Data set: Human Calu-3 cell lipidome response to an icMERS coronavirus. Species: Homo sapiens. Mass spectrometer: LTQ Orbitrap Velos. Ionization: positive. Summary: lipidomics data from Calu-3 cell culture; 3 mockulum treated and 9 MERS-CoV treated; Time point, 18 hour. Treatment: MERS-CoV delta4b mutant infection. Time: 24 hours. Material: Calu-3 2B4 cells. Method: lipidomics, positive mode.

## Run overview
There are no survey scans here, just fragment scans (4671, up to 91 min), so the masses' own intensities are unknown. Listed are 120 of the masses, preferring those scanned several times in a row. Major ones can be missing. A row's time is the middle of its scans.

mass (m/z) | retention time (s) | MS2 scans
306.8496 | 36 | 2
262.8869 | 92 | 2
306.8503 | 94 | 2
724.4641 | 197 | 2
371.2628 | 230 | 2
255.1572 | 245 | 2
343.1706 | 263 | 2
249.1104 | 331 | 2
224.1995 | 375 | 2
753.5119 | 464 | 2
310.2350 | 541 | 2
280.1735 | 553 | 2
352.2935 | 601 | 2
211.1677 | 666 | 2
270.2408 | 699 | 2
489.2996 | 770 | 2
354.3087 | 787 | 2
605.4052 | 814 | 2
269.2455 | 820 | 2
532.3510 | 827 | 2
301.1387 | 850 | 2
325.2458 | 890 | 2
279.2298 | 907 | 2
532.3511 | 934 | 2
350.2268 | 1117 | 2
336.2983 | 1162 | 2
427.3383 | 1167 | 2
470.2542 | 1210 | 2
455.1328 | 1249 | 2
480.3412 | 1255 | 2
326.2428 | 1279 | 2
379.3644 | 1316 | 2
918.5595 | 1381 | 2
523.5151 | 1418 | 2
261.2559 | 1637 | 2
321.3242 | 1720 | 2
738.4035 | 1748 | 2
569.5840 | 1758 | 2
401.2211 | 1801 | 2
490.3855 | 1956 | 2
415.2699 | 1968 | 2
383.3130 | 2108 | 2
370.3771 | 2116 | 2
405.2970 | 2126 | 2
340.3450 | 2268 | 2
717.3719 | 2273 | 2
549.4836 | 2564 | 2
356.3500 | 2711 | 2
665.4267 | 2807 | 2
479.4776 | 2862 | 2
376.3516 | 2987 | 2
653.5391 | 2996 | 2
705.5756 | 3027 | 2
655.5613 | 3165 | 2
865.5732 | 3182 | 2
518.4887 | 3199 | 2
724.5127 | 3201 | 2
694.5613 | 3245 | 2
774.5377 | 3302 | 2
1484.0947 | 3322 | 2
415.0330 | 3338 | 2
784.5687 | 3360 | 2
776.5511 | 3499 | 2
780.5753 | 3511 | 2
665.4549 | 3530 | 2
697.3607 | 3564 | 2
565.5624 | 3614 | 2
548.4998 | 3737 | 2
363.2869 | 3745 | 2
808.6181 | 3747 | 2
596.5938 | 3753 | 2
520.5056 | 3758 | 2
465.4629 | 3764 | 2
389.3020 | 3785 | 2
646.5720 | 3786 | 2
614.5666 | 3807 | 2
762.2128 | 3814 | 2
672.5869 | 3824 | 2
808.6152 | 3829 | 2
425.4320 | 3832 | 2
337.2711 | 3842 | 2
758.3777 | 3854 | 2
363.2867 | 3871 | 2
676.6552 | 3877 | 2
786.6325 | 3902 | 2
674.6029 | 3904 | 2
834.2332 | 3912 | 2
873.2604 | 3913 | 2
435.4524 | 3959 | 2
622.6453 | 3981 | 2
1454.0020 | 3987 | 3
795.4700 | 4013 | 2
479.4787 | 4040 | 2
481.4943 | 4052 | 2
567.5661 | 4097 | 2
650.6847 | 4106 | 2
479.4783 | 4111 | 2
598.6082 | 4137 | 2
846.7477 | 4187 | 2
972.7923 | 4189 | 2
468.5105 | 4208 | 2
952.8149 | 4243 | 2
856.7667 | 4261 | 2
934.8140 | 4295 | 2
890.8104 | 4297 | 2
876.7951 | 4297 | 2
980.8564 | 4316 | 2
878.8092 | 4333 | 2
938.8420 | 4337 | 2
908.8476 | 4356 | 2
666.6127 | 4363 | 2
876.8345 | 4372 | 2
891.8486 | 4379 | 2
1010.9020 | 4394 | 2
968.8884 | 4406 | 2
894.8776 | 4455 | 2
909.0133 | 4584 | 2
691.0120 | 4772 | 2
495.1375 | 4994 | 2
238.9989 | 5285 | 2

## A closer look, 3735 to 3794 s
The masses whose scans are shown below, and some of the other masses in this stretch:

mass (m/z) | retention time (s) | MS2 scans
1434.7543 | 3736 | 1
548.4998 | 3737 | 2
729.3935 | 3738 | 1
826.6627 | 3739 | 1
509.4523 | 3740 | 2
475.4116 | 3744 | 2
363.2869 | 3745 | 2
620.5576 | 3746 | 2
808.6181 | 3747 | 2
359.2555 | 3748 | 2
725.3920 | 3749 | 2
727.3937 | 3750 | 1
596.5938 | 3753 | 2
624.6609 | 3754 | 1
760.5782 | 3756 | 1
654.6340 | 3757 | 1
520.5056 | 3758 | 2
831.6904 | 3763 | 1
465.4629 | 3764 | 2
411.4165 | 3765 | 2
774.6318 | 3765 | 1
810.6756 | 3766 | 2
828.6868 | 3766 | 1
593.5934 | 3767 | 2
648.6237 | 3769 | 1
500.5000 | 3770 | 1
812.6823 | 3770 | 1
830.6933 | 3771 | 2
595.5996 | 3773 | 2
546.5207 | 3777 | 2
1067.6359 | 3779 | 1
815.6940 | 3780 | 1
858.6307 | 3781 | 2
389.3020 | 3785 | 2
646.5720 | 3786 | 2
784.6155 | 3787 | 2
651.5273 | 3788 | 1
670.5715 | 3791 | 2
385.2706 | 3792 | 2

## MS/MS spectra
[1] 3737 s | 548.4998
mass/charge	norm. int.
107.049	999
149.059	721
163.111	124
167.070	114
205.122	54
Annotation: Likely Irganox 1076, CCCCCCCCCCCCCCCCCCOC(=O)CCc1cc(C(C)(C)C)c(O)c(C(C)(C)C)c1 or a close isomer (C35H62O3, [M+NH4]+). Confidence 0.81. Likely class: Fatty Acyls.
Annotated peaks: 107.049: C7H7O+ | 149.059: C9H9O2+ | 163.111: C11H15O+ | 167.070: C9H11O3+ | 205.122: C13H17O2+

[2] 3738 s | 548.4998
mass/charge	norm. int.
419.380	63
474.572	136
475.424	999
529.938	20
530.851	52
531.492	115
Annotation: Composition C35H66NO3+; not identified further. This scan alone may not settle the call. Some main peaks are unassigned, so the spectrum may be mixed.

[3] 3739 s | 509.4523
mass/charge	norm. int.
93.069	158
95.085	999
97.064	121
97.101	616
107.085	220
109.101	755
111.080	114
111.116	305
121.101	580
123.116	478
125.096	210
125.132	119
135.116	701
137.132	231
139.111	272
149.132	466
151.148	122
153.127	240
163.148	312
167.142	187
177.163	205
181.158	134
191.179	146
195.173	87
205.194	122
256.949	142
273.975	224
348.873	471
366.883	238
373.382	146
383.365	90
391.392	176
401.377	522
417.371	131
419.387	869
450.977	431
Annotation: Composition C32H61O4+; not identified further. Confidence 0.92.
Annotated peaks: 93.069: C7H9+ | 95.085: C7H11+ | 97.064: C6H9O+ | 97.101: C7H13+ | 107.085: C8H11+ | 109.101: C8H13+ | 111.080: C7H11O+ | 111.116: C8H15+ | 121.101: C9H13+ | 123.116: C9H15+ | 125.096: C8H13O+ | 125.132: C9H17+ | 135.116: C10H15+ | 137.132: C10H17+ | 139.111: C9H15O+ | 149.132: C11H17+ | 151.148: C11H19+ | 153.127: C10H17O+ | 163.148: C12H19+ | 167.142: C11H19O+ | 177.163: C13H21+ | 181.158: C12H21O+ | 191.179: C14H23+ | 195.173: C13H23O+ | 205.194: C15H25+ | 373.382: C27H49+ | 391.392: C27H51O+ | 419.387: C28H51O2+ (loss of C4H10O2)

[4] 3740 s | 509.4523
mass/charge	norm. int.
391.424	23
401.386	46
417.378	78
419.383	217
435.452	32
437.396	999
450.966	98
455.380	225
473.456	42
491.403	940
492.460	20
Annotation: Ion formula probably C32H61O4+. This scan alone may not settle the call. Some main peaks are unassigned, so the spectrum may be mixed.

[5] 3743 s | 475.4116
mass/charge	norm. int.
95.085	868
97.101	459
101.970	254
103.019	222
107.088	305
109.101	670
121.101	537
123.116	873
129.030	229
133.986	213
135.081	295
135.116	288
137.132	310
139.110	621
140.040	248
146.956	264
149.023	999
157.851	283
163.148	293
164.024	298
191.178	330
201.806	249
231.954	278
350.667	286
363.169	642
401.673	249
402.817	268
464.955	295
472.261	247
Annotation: Ion formula probably C31H55O3+.

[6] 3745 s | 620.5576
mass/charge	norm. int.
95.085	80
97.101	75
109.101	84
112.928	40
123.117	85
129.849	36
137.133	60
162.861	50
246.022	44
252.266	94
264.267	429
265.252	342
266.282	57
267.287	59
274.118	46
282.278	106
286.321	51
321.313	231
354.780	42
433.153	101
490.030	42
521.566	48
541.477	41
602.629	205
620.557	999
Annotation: A weak lead: Cer 39:3;O3, C39H73NO4, [M+H]+. Confidence 0.55.
Annotated peaks: 95.085: C7H11+ | 97.101: C7H13+ | 109.101: C8H13+ | 123.117: C9H15+ | 137.133: C10H17+ | 264.267: C18H34N+ | 265.252: C18H33O+ | 282.278: C18H36NO+ | 321.313: C22H41O+ | 620.557: precursor

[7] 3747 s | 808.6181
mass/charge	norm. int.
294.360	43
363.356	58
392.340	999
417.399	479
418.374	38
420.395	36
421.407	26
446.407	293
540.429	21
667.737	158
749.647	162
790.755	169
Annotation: Composition C47H87NO7P+; not identified further. This scan alone may not settle the call.

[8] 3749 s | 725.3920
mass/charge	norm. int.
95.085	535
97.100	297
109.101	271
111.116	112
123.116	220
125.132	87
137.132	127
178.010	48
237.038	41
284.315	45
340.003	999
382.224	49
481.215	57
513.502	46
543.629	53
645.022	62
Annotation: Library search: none. No confident formula. Small ions: 137.132 C10H17+, 125.132 C9H17+, 123.116 C9H15+, 111.116 C8H15+, 109.101 C8H13+, 97.100 C7H13+, 95.085 C7H11+.

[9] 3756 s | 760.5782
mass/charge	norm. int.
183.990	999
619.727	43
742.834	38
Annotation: Ion formula probably C42H83NO8P+. This scan alone may not settle the call. Some main peaks are unassigned, so the spectrum may be mixed.

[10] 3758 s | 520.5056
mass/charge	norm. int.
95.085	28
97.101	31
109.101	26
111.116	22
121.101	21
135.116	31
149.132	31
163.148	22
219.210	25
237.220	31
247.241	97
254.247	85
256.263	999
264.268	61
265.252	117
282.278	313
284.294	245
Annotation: [M+H]+ of C34H65NO2; a weak lead is N-hexadecanoyloctadec-9-enamide, CCCCCCCCC=CCCCCCCCC(=O)NC(=O)CCCCCCCCCCCCCCC or something close to it. Confidence 0.61. Likely class: Fatty Acyls.
Annotated peaks: 247.241: C18H31+ | 254.247: C16H32NO+ | 256.263: C16H34NO+ | 264.268: C18H34N+ | 265.252: C18H33O+ | 282.278: C18H36NO+ | 284.294: C18H38NO+

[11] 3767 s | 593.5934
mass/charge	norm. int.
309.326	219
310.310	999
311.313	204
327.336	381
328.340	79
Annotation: Likely CCCCCCCCCCCCCCCCCC(=O)NCCNC(=O)CCCCCCCCCCCCCCCCC or a close isomer (C38H76N2O2, [M+H]+). Confidence 0.75. Likely class: Fatty Acyls.
Annotated peaks: 309.326: C20H41N2+ | 310.310: C20H40NO+ | 327.336: C20H43N2O+

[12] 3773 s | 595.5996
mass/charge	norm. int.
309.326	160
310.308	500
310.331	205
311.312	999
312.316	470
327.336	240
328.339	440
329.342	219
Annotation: Ion formula probably C38H77N2O2+. What was isolated is the M+2 isotope of that ion.

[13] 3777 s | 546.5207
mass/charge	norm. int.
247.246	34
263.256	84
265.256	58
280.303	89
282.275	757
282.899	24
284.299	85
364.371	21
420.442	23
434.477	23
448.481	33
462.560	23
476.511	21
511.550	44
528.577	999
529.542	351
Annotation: Ion formula probably C36H68NO2+. Some main peaks are unassigned, so the spectrum may be mixed.

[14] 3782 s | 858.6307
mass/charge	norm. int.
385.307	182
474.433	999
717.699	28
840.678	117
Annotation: Composition C51H89NO7P+; not identified further. Confidence 0.96. Likely class: Glycerophospholipids. This scan alone may not settle the call.
Annotated peaks: 385.307: C26H41O2+

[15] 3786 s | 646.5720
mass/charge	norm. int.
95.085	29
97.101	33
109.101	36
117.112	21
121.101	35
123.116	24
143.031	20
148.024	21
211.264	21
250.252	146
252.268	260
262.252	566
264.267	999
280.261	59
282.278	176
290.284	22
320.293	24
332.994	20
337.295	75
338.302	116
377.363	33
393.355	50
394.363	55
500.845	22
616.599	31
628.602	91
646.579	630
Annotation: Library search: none. Candidate ion formulas, none certain: C41H76NO4+ 0.80. Under C41H76NO4+: fragments: 282.278 C18H36NO+, 280.261 C18H34NO+, 264.267 C18H34N+, 262.252 C18H32N+, 252.268 C17H34N+, 250.252 C17H32N+.

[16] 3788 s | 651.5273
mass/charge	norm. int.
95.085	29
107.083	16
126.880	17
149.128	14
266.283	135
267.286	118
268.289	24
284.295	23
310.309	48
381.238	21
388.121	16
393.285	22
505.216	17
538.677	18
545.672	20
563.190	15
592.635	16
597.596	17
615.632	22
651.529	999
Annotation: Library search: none. No confident formula. Small ions: 149.128 C6H17N2O2+, 95.085 C7H11+.

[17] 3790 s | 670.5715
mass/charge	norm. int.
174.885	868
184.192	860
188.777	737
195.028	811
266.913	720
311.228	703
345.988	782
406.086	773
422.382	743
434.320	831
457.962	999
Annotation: Ion formula probably C43H76NO4+. This scan alone may not settle the call.

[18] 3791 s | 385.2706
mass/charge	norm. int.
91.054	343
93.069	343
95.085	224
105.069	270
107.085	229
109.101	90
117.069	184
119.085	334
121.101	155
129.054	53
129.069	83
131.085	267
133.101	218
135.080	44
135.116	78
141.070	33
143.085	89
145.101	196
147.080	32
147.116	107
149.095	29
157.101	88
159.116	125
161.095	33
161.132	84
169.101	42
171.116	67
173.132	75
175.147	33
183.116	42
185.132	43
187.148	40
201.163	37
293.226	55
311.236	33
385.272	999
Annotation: Composition C25H37O3+; not identified further. Confidence 1.00.
Annotated peaks: 91.054: C7H7+ | 93.069: C7H9+ | 95.085: C7H11+ | 105.069: C8H9+ | 107.085: C8H11+ | 109.101: C8H13+ | 117.069: C9H9+ | 119.085: C9H11+ | 121.101: C9H13+ | 129.054: C6H9O3+ | 129.069: C10H9+ | 131.085: C10H11+ | 133.101: C10H13+ | 135.080: C9H11O+ | 135.116: C10H15+ | 141.070: C11H9+ | 143.085: C11H11+ | 145.101: C11H13+ | 147.080: C10H11O+ | 147.116: C11H15+ | 149.095: C10H13O+ | 157.101: C12H13+ | 159.116: C12H15+ | 161.095: C11H13O+ | 161.132: C12H17+ | 169.101: C13H13+ | 171.116: C13H15+ | 173.132: C13H17+ | 175.147: C13H19+ | 183.116: C14H15+ | 185.132: C14H17+ | 187.148: C14H19+ | 201.163: C15H21+ | 293.226: C22H29+ (loss of C3H8O3) | 311.236: C22H31O+ (loss of C3H6O2) | 385.272: precursor

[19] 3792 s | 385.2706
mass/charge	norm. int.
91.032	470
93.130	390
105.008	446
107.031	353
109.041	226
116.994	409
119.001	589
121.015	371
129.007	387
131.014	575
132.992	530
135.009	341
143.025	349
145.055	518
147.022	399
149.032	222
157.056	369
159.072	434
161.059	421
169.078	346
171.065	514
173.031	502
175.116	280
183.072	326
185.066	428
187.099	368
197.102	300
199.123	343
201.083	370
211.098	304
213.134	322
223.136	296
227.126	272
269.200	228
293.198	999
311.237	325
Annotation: Composition C25H37O3+; not identified further. This scan alone may not settle the call. Some main peaks are unassigned, so the spectrum may be mixed.

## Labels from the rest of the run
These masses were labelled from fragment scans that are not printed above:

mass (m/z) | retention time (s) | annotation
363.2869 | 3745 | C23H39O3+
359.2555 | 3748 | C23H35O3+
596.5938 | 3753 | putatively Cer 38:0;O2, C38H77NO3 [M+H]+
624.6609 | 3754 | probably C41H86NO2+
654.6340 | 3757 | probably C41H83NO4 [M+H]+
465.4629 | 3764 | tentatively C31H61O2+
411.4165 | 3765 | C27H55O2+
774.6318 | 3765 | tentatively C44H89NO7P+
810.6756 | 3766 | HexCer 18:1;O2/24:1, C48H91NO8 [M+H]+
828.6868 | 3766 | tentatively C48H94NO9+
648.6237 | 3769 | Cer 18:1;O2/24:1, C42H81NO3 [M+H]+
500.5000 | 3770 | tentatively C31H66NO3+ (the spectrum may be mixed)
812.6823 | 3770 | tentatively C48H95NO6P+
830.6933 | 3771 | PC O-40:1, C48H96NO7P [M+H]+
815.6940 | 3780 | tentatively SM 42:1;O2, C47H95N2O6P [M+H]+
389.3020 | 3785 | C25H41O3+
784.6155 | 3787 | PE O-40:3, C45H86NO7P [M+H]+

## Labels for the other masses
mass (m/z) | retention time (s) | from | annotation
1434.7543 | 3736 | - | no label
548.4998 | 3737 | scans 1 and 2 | likely Irganox 1076 or an isomer, C35H62O3 [M+NH4]+, usually a lab contaminant
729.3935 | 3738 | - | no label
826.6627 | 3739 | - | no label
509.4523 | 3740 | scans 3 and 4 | C32H61O4+
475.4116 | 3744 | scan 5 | tentatively C31H55O3+
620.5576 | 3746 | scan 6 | tentatively Cer 39:3;O3, C39H73NO4 [M+H]+
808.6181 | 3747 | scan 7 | probably C47H87NO7P+
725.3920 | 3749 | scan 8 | no label
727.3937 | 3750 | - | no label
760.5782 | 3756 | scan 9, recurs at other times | tentatively C42H83NO8P+ (the spectrum may be mixed) (perhaps background, or a peak's tail)
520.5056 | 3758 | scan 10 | tentatively N-hexadecanoyloctadec-9-enamide or an isomer, C34H65NO2 [M+H]+, usually a lab contaminant
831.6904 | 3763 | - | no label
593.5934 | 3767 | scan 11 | likely CCCCCCCCCCCCCCCCCC(=O)NCCNC(=O)CCCCCCCCCCCCCCCCC or an isomer, C38H76N2O2 [M+H]+, usually a lab contaminant
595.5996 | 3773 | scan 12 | perhaps an isotope peak of C38H77N2O2+
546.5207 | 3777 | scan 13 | tentatively C36H68NO2+ (the spectrum may be mixed)
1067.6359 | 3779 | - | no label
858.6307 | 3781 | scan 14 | probably C51H89NO7P+
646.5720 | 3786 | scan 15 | no label
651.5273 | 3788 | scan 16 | no label
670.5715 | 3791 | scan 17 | tentatively C43H76NO4+
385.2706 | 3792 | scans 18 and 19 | C25H37O3+